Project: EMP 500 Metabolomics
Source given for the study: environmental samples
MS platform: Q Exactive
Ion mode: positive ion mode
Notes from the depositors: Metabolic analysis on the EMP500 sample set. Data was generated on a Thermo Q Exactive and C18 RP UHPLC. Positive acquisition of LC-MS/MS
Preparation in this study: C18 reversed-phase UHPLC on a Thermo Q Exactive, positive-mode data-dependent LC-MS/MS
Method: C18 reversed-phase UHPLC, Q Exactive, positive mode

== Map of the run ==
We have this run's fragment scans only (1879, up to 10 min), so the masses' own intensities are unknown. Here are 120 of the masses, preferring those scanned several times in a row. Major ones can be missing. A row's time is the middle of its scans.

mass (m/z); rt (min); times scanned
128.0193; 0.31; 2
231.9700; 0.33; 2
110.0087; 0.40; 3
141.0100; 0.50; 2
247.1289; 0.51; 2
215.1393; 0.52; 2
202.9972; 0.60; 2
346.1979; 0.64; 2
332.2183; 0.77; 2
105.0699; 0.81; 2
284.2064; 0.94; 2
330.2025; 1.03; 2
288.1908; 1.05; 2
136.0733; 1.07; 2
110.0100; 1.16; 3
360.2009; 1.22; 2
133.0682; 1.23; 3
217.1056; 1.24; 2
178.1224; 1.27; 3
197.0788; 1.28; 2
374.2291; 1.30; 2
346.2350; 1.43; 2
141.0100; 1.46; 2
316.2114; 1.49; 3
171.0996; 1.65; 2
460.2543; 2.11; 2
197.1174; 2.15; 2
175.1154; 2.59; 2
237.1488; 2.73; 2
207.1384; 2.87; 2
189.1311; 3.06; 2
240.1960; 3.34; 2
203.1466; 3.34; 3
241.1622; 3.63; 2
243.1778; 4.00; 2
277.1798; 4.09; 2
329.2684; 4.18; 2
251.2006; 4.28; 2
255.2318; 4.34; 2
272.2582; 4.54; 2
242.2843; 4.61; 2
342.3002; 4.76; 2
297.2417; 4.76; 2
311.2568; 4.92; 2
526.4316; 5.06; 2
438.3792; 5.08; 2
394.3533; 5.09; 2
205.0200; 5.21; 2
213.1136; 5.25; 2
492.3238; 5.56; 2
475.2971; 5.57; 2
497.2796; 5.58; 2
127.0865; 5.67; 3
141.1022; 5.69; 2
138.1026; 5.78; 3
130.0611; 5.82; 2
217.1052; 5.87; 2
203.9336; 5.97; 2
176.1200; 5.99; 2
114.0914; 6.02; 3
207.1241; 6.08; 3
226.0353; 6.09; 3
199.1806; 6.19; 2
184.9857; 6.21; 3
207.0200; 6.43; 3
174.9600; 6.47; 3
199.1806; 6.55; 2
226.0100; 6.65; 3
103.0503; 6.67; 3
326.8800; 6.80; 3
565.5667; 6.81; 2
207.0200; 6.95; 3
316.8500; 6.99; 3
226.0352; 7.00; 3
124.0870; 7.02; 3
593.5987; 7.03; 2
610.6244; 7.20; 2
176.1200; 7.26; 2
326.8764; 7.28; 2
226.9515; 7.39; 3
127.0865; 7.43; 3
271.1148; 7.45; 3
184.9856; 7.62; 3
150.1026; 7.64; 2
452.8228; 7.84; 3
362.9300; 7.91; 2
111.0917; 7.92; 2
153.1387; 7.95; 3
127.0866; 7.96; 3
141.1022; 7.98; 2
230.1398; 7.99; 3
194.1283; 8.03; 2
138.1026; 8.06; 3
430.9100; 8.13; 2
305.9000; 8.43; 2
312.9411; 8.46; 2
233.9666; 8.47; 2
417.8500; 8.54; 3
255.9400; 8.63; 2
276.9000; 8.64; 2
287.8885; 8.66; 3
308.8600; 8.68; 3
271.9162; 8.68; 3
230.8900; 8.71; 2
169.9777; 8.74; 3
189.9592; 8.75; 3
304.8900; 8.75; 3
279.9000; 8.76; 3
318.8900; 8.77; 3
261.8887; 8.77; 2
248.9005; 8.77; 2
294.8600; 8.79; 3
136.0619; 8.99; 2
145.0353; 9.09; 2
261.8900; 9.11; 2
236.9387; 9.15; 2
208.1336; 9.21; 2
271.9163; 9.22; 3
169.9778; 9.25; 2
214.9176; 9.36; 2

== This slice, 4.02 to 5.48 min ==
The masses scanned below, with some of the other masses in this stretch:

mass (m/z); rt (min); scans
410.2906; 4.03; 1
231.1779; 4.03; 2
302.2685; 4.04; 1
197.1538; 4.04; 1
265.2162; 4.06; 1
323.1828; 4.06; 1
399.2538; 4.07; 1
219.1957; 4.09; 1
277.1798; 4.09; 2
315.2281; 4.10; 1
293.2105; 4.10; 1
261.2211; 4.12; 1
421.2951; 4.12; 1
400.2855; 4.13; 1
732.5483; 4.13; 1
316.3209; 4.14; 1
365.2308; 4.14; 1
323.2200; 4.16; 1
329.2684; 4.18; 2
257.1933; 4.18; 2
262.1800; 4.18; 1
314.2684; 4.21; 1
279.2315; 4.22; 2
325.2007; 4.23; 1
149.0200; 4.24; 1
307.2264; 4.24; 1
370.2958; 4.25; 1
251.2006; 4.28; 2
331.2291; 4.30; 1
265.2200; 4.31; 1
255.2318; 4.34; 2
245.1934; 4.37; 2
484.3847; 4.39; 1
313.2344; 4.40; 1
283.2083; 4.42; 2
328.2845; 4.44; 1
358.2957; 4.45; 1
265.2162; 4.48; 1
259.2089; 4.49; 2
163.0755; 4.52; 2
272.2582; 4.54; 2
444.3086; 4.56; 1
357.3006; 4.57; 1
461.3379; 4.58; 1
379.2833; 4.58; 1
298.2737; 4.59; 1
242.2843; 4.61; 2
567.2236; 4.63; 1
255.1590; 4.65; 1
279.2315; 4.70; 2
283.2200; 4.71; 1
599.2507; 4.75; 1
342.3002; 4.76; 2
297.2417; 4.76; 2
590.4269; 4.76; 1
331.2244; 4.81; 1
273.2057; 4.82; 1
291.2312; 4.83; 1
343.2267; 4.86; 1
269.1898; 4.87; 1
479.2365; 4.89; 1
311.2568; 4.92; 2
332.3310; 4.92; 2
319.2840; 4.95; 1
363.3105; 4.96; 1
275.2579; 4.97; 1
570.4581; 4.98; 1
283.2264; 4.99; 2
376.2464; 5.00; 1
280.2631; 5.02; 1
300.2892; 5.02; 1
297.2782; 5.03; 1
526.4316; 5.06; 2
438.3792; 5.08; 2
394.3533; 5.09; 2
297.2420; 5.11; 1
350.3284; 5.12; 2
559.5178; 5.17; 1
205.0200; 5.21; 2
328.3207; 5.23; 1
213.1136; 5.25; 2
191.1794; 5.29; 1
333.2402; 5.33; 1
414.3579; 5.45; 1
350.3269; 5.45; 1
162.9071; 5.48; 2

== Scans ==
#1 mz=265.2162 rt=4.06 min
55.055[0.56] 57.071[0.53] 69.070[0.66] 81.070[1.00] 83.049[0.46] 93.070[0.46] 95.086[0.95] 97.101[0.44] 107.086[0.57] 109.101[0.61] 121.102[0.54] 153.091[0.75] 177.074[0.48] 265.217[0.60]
Ion formula C17H29O2+; adduct and structure open. Estimated probability 1.00. Likely class: Fatty Acyls.
Fragment ions:
55.055 = C4H7+
57.071 = C4H9+
69.070 = C5H9+
81.070 = C6H9+
83.049 = C5H7O+
93.070 = C7H9+
95.086 = C7H11+
97.101 = C7H13+
107.086 = C8H11+
109.101 = C8H13+
121.102 = C9H13+
153.091 = C9H13O2+
265.217 = C17H29O2+ precursor

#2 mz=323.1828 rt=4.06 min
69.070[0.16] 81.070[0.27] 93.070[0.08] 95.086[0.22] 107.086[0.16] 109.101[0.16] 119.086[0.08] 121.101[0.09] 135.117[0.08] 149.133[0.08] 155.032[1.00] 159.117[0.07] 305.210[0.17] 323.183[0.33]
Ion formula C16H28NaO5+; adduct and structure open. Another ion of the same compound would help confirm this. Estimated probability 0.95.
Fragment ions:
69.070 = C5H9+
81.070 = C6H9+
93.070 = C7H9+
95.086 = C7H11+
107.086 = C8H11+
109.101 = C8H13+
119.086 = C9H11+
121.101 = C9H13+
135.117 = C10H15+
149.133 = C11H17+
155.032 = C5H8NaO4+
159.117 = C12H15+
323.183 = C16H28NaO5+ precursor

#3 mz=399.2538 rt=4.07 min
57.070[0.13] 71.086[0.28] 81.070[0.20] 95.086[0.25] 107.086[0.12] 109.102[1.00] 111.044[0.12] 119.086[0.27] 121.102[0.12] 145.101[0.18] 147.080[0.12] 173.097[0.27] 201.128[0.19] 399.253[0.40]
Ion formula C25H35O4+; adduct and structure open. Estimated probability 1.00. Likely class: Prenol lipids.
Fragment ions:
57.070 = C4H9+
71.086 = C5H11+
81.070 = C6H9+
95.086 = C7H11+
107.086 = C8H11+
109.102 = C8H13+
111.044 = C6H7O2+
119.086 = C9H11+
121.102 = C9H13+
145.101 = C11H13+
147.080 = C10H11O+
173.097 = C12H13O+
201.128 = C14H17O+
399.253 = C25H35O4+ precursor

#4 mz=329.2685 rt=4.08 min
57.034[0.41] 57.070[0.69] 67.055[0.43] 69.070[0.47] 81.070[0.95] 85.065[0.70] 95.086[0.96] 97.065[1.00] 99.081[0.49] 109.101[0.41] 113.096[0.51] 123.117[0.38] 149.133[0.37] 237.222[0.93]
Likely formula C19H36O4 ([M+H]+, ion C19H37O4+). Estimated probability 0.96. Likely class: Glycerolipids.
Fragment ions:
57.034 = C3H5O+
57.070 = C4H9+
67.055 = C5H7+
69.070 = C5H9+
81.070 = C6H9+
85.065 = C5H9O+
95.086 = C7H11+
97.065 = C6H9O+
99.081 = C6H11O+
109.101 = C8H13+
113.096 = C7H13O+
123.117 = C9H15+
149.133 = C11H17+
237.222 = C16H29O+

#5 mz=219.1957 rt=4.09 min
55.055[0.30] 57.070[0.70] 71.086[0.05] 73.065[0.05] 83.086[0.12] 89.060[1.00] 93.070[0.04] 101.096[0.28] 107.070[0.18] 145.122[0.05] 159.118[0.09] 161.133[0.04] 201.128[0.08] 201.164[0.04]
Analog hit: Tetraethyleneglycol monobutyl ether | CCCCOCCOCCOCCOCCO | [M+H]+ | delta -31.9898 | -O2. Ion C12H27O3+, neutral C12H26O3. The formula is firmer than the structure.
Fragment ions:
55.055 = C4H7+
57.070 = C4H9+
71.086 = C5H11+
73.065 = C4H9O+
83.086 = C6H11+
101.096 = C6H13O+
107.070 = C4H11O3+
145.122 = C8H17O2+

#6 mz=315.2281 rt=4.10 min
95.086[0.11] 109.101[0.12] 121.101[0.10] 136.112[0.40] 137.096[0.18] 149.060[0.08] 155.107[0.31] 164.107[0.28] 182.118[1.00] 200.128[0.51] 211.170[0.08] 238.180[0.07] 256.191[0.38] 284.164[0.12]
Ion formula C16H31N2O4+; adduct and structure open. Estimated probability 1.00.
Fragment ions:
95.086 = C7H11+
109.101 = C8H13+
121.101 = C9H13+
136.112 = C9H14N+
137.096 = C9H13O+
149.060 = C9H9O2+
155.107 = C9H15O2+
164.107 = C10H14NO+
182.118 = C10H16NO2+
200.128 = C10H18NO3+
211.170 = C13H23O2+
238.180 = C14H24NO2+
256.191 = C14H26NO3+

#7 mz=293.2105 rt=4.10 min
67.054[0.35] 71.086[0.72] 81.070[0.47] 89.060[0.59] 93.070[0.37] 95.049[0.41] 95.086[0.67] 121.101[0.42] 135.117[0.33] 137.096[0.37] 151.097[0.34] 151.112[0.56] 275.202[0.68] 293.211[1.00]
Ion formula C18H29O3+; adduct and structure open. Estimated probability 1.00.
Fragment ions:
67.054 = C5H7+
71.086 = C5H11+
81.070 = C6H9+
93.070 = C7H9+
95.049 = C6H7O+
95.086 = C7H11+
121.101 = C9H13+
135.117 = C10H15+
137.096 = C9H13O+
151.112 = C10H15O+
275.202 = C18H27O2+
293.211 = C18H29O3+ precursor

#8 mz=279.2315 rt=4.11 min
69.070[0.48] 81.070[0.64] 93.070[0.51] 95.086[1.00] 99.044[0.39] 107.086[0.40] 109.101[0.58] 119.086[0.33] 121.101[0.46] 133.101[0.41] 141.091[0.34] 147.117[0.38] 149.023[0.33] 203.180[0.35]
Ion formula C18H31O2+; adduct and structure open. Estimated probability 1.00. Likely class: Fatty Acyls.
Fragment ions:
69.070 = C5H9+
81.070 = C6H9+
93.070 = C7H9+
95.086 = C7H11+
99.044 = C5H7O2+
107.086 = C8H11+
109.101 = C8H13+
119.086 = C9H11+
121.101 = C9H13+
133.101 = C10H13+
141.091 = C8H13O2+
147.117 = C11H15+
203.180 = C15H23+

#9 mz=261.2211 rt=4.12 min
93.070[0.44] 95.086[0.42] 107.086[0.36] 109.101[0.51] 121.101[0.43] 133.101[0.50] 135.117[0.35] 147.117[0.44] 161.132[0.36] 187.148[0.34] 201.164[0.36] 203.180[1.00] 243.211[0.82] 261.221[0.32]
Ion formula C18H29O+; adduct and structure open. Estimated probability 1.00.
Fragment ions:
93.070 = C7H9+
95.086 = C7H11+
107.086 = C8H11+
109.101 = C8H13+
121.101 = C9H13+
133.101 = C10H13+
135.117 = C10H15+
147.117 = C11H15+
161.132 = C12H17+
187.148 = C14H19+
201.164 = C15H21+
203.180 = C15H23+
243.211 = C18H27+
261.221 = C18H29O+ precursor

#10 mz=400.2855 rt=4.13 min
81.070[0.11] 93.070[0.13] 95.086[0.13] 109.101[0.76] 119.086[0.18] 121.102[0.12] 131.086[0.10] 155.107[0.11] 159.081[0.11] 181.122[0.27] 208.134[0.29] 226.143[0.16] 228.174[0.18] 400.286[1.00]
Candidate ion formulas, none certain: C25H38NO3+, score 0.86. Top candidate: [M+H]+ of C25H37NO3. Under C25H38NO3+: fragments: 228.174 C16H22N+, 226.143 C12H20NO3+, 208.134 C12H18NO2+, 181.122 C11H17O2+, 159.081 C11H11O+, 155.107 C9H15O2+, 131.086 C10H11+, 121.102 C9H13+, 119.086 C9H11+, 109.101 C8H13+, 95.086 C7H11+, 93.070 C7H9+, 81.070 C6H9+.

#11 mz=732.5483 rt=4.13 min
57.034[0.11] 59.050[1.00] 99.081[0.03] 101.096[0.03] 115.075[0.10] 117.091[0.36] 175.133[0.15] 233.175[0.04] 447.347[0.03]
C36H74O13, seen as [M+NH4]+; assigned to PPG (12), CC(O)COC(C)COC(C)COC(C)COC(C)COC(C)COC(C)COC(C)COC(C)COC(C)COC(C)COC(C)CO. Estimated probability 0.95. Likely class: Organooxygen compounds.
Candidates for C36H74O13 [M+NH4]+, with the chance of each:
PPG (12), CC(O)COC(C)COC(C)COC(C)COC(C)COC(C)COC(C)COC(C)COC(C)COC(C)COC(C)COC(C)CO 95%
none of these 5%
Fragment ions:
57.034 = C3H5O+
59.050 = C3H7O+
115.075 = C6H11O2+
117.091 = C6H13O2+
175.133 = C9H19O3+
233.175 = C12H25O4+

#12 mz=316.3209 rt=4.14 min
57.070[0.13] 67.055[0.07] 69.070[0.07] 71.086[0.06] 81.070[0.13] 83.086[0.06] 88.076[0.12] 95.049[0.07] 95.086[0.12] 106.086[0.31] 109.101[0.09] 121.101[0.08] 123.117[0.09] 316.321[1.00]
Ion formula C19H42NO2+; adduct and structure open. Estimated probability 1.00.
Fragment ions:
57.070 = C4H9+
67.055 = C5H7+
69.070 = C5H9+
71.086 = C5H11+
81.070 = C6H9+
83.086 = C6H11+
95.086 = C7H11+
109.101 = C8H13+
121.101 = C9H13+
123.117 = C9H15+
316.321 = C19H42NO2+ precursor

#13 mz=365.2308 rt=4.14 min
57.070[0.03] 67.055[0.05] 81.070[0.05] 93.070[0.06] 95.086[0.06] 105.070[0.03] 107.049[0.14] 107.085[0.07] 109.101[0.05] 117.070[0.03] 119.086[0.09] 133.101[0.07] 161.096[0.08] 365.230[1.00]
Tentative composition C21H33O5+. Estimated probability 0.74.
Fragment ions:
57.070 = C4H9+
67.055 = C5H7+
81.070 = C6H9+
93.070 = C7H9+
95.086 = C7H11+
105.070 = C8H9+
107.049 = C7H7O+
107.085 = C8H11+
109.101 = C8H13+
117.070 = C9H9+
119.086 = C9H11+
133.101 = C10H13+
161.096 = C11H13O+
365.230 = C21H33O5+ precursor

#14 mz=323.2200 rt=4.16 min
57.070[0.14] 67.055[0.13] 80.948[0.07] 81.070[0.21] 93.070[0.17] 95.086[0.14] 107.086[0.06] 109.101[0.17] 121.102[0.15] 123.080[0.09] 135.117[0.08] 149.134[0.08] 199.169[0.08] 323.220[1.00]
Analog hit: FA 18:4 | [M+H]+ | delta +46.0055 | +CH2O2. Formula C19H30O4, [M+H]+. Treat the relationship as a lead only.
Fragment ions:
57.070 = C4H9+
67.055 = C5H7+
81.070 = C6H9+
93.070 = C7H9+
95.086 = C7H11+
107.086 = C8H11+
109.101 = C8H13+
121.102 = C9H13+
123.080 = C8H11O+
135.117 = C10H15+
149.134 = C11H17+
323.220 = C19H31O4+ precursor

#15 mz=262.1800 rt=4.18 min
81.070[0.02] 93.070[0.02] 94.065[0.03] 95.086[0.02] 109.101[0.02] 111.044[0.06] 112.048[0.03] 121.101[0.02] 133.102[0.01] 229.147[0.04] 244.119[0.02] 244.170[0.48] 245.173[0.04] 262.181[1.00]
Likely formula C16H23NO2 ([M+H]+, ion C16H24NO2+). Estimated probability 0.84.
Fragment ions:
94.065 = C6H8N+
95.086 = C7H11+
111.044 = C6H7O2+
244.170 = C16H22NO+
262.181 = C16H24NO2+ precursor

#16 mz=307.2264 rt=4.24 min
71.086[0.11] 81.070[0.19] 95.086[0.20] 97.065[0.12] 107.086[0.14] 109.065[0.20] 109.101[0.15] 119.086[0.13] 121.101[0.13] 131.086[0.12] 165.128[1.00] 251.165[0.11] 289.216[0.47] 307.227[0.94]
Ion formula C19H31O3+; adduct and structure open. Estimated probability 1.00.
Fragment ions:
71.086 = C5H11+
81.070 = C6H9+
95.086 = C7H11+
97.065 = C6H9O+
107.086 = C8H11+
109.065 = C7H9O+
109.101 = C8H13+
119.086 = C9H11+
121.101 = C9H13+
131.086 = C10H11+
165.128 = C11H17O+
251.165 = C15H23O3+
289.216 = C19H29O2+
307.227 = C19H31O3+ precursor

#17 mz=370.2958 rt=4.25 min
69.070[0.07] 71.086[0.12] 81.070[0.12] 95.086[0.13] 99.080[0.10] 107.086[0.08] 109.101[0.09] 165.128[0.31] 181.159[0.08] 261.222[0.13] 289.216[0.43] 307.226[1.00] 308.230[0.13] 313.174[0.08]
Likely formula C21H36O4 ([M+NH4]+, ion C21H40NO4+). Estimated probability 0.93.
Fragment ions:
69.070 = C5H9+
71.086 = C5H11+
81.070 = C6H9+
95.086 = C7H11+
99.080 = C6H11O+
107.086 = C8H11+
109.101 = C8H13+
165.128 = C11H17O+
181.159 = C12H21O+
261.222 = C18H29O+
289.216 = C19H29O2+
307.226 = C19H31O3+

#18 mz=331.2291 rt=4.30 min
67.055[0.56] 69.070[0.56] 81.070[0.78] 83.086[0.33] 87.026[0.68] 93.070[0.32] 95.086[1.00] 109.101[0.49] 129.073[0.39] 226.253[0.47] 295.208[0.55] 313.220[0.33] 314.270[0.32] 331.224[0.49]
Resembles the [M+H]+ spectrum of FA 18:1;O2 (m/z 315.2530); the precursor differs by +S -O. That gives C18H34O3S ([M+H]+). Treat the relationship as a lead only.
Fragment ions:
67.055 = C5H7+
69.070 = C5H9+
81.070 = C6H9+
83.086 = C6H11+
87.026 = C4H7S+
93.070 = C7H9+
95.086 = C7H11+
109.101 = C8H13+
129.073 = C7H13S+
295.208 = C18H31OS+

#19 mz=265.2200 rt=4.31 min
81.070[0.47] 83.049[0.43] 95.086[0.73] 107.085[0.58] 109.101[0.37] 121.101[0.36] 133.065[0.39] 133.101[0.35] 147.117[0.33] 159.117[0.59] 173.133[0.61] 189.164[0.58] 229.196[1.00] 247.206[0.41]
No annotation.

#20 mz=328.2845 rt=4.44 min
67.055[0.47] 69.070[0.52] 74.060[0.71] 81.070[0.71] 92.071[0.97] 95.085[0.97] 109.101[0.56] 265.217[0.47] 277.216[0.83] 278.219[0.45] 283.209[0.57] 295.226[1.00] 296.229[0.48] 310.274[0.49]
Ion formula C19H38NO3+; adduct and structure open. Estimated probability 1.00.
Fragment ions:
67.055 = C5H7+
69.070 = C5H9+
81.070 = C6H9+
95.085 = C7H11+
109.101 = C8H13+
265.217 = C17H29O2+
310.274 = C19H36NO2+

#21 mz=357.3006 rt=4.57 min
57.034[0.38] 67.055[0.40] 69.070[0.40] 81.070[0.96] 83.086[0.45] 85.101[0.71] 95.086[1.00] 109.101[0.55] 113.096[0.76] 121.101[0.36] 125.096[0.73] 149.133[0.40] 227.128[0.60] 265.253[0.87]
Likely formula C21H40O4 ([M+H]+, ion C21H41O4+). Estimated probability 0.87. Likely class: Glycerolipids.
Fragment ions:
57.034 = C3H5O+
67.055 = C5H7+
69.070 = C5H9+
81.070 = C6H9+
83.086 = C6H11+
85.101 = C6H13+
95.086 = C7H11+
109.101 = C8H13+
113.096 = C7H13O+
121.101 = C9H13+
125.096 = C8H13O+
149.133 = C11H17+
265.253 = C18H33O+

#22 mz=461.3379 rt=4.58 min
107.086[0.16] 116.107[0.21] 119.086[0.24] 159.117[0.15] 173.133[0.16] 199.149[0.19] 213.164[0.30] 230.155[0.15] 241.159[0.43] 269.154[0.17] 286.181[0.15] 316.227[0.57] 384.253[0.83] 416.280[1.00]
Tentative composition C27H45N2O4+. Estimated probability 0.59.
Fragment ions:
107.086 = C8H11+
116.107 = C6H14NO+
119.086 = C9H11+
159.117 = C12H15+
173.133 = C13H17+
199.149 = C15H19+
213.164 = C16H21+
230.155 = C15H20NO+
241.159 = C17H21O+
286.181 = C18H24NO2+
316.227 = C20H30NO2+
384.253 = C24H34NO3+
416.280 = C25H38NO4+

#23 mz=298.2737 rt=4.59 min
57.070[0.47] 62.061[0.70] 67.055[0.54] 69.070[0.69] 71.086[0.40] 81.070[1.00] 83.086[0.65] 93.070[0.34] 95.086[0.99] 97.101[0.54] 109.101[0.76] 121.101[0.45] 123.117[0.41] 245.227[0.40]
Fragments are those of a N-acylethanolamine. Mass fits NAE 16:1, C18H35NO2, as [M+H]+.
Fragment ions:
57.070 = C4H9+
62.061 = C2H8NO+
67.055 = C5H7+
69.070 = C5H9+
71.086 = C5H11+
81.070 = C6H9+
83.086 = C6H11+
93.070 = C7H9+
95.086 = C7H11+
97.101 = C7H13+
109.101 = C8H13+
121.101 = C9H13+
123.117 = C9H15+
245.227 = C18H29+

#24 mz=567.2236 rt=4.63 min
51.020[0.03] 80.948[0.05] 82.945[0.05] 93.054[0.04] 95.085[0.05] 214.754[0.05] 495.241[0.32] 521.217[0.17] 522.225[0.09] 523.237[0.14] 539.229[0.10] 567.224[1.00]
Mass differences fit CO to 539.229, CH2O2 to 521.217. Low-mass fragments fit 95.085 C7H11+, 93.054 C3H9O3+. Candidate ion formulas, none certain: C32H31N4O6+, score 0.37.

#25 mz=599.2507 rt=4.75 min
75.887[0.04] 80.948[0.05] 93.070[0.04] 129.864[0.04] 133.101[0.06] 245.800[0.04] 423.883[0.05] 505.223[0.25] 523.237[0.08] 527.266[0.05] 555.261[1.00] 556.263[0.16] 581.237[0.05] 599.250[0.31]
Mass differences fit CO2 to 555.261. Candidate ion formulas, none certain: C32H39O11+, score 0.68; C33H35N4O7+, score 0.08. Top candidate: [M+H]+ of C32H38O11. Under C32H39O11+: assigned product ions: 581.237 C32H37O10+, 555.261 C31H39O9+, 527.266 C30H39O8+, 505.223 C30H33O7+, 133.101 C10H13+.

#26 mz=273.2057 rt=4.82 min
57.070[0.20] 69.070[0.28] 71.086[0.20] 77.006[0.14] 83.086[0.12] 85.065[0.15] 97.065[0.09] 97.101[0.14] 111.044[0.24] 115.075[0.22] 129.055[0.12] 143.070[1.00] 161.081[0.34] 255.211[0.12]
Likely formula C15H28O4 ([M+H]+, ion C15H29O4+). Estimated probability 0.97.
Fragment ions:
57.070 = C4H9+
69.070 = C5H9+
71.086 = C5H11+
83.086 = C6H11+
85.065 = C5H9O+
97.065 = C6H9O+
97.101 = C7H13+
111.044 = C6H7O2+
115.075 = C6H11O2+
129.055 = C6H9O3+
143.070 = C7H11O3+
161.081 = C7H13O4+

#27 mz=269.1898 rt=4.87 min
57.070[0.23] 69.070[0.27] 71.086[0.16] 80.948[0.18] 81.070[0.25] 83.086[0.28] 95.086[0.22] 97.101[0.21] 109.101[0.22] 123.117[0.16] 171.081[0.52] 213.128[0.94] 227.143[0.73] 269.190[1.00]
Ion formula C19H25O+; adduct and structure open. Estimated probability 0.99.
Candidates for C19H24O [M+H]+, with the chance of each:
CC1CCCC2(C)C1=CC(=O)c1cc(C(C)C)ccc12 10%
none of these 90%
Fragment ions:
57.070 = C4H9+
69.070 = C5H9+
71.086 = C5H11+
81.070 = C6H9+
83.086 = C6H11+
95.086 = C7H11+
97.101 = C7H13+
109.101 = C8H13+
123.117 = C9H15+
171.081 = C12H11O+
213.128 = C15H17O+
227.143 = C16H19O+
269.190 = C19H25O+ precursor

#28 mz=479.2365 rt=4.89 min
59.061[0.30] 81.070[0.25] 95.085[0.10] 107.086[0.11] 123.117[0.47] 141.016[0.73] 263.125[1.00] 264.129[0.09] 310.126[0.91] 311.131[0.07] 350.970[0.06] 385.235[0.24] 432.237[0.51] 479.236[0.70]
Likely formula C22H36N2O8 ([M+Na]+, ion C22H36N2NaO8+). Estimated probability 0.91.
Fragment ions:
59.061 = C2H7N2+
81.070 = C6H9+
95.085 = C7H11+
107.086 = C8H11+
123.117 = C9H15+
141.016 = C4H6NaO4+
310.126 = C13H21NNaO6+
385.235 = C19H33N2O6+
479.236 = C22H36N2NaO8+ precursor

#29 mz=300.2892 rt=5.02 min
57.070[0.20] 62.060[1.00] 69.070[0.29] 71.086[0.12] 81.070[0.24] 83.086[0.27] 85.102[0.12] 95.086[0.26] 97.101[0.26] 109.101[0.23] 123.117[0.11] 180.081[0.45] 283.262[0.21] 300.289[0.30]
Lipid: NAE 16:0 (C18H37NO2, [M+H]+).
Fragment ions:
57.070 = C4H9+
62.060 = C2H8NO+
69.070 = C5H9+
71.086 = C5H11+
81.070 = C6H9+
83.086 = C6H11+
85.102 = C6H13+
95.086 = C7H11+
97.101 = C7H13+
109.101 = C8H13+
123.117 = C9H15+
300.289 = C18H38NO2+ precursor

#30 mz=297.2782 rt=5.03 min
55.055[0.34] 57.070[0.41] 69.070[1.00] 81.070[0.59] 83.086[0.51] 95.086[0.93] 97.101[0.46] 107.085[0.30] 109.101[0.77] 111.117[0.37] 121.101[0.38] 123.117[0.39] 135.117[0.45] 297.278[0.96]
Ion formula C19H37O2+; adduct and structure open. Estimated probability 1.00.
Fragment ions:
55.055 = C4H7+
57.070 = C4H9+
69.070 = C5H9+
81.070 = C6H9+
83.086 = C6H11+
95.086 = C7H11+
97.101 = C7H13+
107.085 = C8H11+
109.101 = C8H13+
111.117 = C8H15+
121.101 = C9H13+
123.117 = C9H15+
135.117 = C10H15+
297.278 = C19H37O2+ precursor

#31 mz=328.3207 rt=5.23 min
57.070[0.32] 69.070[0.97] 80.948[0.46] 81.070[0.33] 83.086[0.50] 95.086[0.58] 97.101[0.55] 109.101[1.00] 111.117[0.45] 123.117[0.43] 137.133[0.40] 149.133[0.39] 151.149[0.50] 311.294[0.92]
Likely formula C20H38O2 ([M+NH4]+, ion C20H42NO2+). Estimated probability 0.94.
Fragment ions:
57.070 = C4H9+
69.070 = C5H9+
81.070 = C6H9+
83.086 = C6H11+
95.086 = C7H11+
97.101 = C7H13+
109.101 = C8H13+
111.117 = C8H15+
123.117 = C9H15+
137.133 = C10H17+
149.133 = C11H17+
151.149 = C11H19+
311.294 = C20H39O2+

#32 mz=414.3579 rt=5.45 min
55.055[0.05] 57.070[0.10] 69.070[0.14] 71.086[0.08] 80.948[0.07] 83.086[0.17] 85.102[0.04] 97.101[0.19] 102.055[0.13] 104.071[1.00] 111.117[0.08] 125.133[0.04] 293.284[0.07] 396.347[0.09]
Ion formula C24H48NO4+; adduct and structure open. Estimated probability 1.00. Likely class: Carboxylic acids and derivatives.
Fragment ions:
55.055 = C4H7+
57.070 = C4H9+
69.070 = C5H9+
71.086 = C5H11+
83.086 = C6H11+
97.101 = C7H13+
102.055 = C4H8NO2+
104.071 = C4H10NO2+
111.117 = C8H15+
125.133 = C9H17+
293.284 = C20H37O+
396.347 = C24H46NO3+

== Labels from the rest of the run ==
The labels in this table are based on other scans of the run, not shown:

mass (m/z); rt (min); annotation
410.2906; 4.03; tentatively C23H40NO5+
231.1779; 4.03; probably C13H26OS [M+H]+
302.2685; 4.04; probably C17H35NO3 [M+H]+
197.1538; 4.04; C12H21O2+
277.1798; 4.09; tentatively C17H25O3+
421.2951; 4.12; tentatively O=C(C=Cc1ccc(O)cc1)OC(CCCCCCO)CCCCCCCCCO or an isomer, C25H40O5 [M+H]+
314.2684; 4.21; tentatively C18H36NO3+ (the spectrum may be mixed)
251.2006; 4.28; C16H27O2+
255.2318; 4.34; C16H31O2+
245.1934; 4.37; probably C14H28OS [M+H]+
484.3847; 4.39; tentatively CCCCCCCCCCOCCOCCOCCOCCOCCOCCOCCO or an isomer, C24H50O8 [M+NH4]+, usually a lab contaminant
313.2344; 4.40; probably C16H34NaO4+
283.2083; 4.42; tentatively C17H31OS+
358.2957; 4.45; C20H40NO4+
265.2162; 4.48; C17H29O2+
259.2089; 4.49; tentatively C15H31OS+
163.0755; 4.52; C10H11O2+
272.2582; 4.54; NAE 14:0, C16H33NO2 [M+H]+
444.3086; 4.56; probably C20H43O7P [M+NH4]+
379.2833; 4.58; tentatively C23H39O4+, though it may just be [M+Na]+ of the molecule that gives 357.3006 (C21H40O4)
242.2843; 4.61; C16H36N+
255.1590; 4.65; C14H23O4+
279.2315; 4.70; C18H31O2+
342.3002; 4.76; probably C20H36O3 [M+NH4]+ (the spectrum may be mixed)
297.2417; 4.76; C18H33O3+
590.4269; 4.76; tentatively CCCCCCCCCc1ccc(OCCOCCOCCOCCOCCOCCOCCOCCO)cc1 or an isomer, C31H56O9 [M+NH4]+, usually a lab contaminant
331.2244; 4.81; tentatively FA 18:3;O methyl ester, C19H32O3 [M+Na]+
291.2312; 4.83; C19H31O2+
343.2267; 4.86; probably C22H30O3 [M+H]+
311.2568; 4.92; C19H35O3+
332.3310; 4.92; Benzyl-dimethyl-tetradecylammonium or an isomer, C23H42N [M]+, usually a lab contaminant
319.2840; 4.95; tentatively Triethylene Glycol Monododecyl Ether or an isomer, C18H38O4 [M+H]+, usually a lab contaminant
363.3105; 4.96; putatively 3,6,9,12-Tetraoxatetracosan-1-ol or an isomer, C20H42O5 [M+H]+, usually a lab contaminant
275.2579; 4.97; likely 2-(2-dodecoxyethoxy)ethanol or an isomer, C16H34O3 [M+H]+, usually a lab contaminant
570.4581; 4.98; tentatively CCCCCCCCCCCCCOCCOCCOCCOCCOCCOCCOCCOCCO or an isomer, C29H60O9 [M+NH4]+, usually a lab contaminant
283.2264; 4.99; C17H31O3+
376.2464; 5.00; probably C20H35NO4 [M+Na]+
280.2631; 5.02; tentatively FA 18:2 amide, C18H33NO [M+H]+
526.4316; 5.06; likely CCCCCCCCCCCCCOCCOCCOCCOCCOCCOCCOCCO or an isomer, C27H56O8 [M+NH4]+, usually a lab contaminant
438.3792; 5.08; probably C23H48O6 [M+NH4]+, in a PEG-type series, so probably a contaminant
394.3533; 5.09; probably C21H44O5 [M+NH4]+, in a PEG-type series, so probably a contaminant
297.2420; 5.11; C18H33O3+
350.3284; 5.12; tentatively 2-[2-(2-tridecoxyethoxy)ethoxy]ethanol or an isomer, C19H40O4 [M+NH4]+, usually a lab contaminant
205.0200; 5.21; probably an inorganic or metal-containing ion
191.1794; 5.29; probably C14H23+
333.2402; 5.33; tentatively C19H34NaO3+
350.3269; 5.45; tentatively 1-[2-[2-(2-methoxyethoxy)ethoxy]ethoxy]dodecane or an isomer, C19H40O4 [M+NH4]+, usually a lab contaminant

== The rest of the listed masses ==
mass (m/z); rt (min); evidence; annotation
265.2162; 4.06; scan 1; C17H29O2+
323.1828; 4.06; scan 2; probably C16H28NaO5+
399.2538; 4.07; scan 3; C25H35O4+
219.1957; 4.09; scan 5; probably C12H26O3 [M+H]+
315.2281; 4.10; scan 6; C16H31N2O4+
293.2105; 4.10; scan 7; C18H29O3+
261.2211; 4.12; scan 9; C18H29O+
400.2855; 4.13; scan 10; unassigned
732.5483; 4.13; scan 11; PPG (12), C36H74O13 [M+NH4]+, usually a lab contaminant
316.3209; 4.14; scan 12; C19H42NO2+
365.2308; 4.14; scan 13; tentatively C21H33O5+
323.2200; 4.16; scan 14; probably C19H30O4 [M+H]+
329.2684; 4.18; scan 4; probably C19H36O4 [M+H]+
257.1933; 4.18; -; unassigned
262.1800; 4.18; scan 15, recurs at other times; probably C16H23NO2 [M+H]+ (perhaps background, or a peak's tail)
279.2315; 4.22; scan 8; C18H31O2+
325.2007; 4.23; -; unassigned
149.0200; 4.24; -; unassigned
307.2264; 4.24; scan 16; C19H31O3+
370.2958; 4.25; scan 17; probably C21H36O4 [M+NH4]+
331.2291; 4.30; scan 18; probably C18H34O3S [M+H]+
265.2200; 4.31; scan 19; unassigned
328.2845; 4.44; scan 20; C19H38NO3+
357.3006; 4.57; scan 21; probably C21H40O4 [M+H]+
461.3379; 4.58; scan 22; tentatively C27H45N2O4+
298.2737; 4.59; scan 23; NAE 16:1, C18H35NO2 [M+H]+
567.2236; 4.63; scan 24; unassigned
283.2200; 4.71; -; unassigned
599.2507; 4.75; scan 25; unassigned
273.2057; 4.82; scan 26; probably C15H28O4 [M+H]+
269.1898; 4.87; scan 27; C19H25O+
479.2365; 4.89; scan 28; probably C22H36N2O8 [M+Na]+
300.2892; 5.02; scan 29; NAE 16:0, C18H37NO2 [M+H]+
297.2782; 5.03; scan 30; C19H37O2+
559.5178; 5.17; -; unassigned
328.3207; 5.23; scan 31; probably C20H38O2 [M+NH4]+
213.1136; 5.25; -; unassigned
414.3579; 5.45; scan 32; C24H48NO4+
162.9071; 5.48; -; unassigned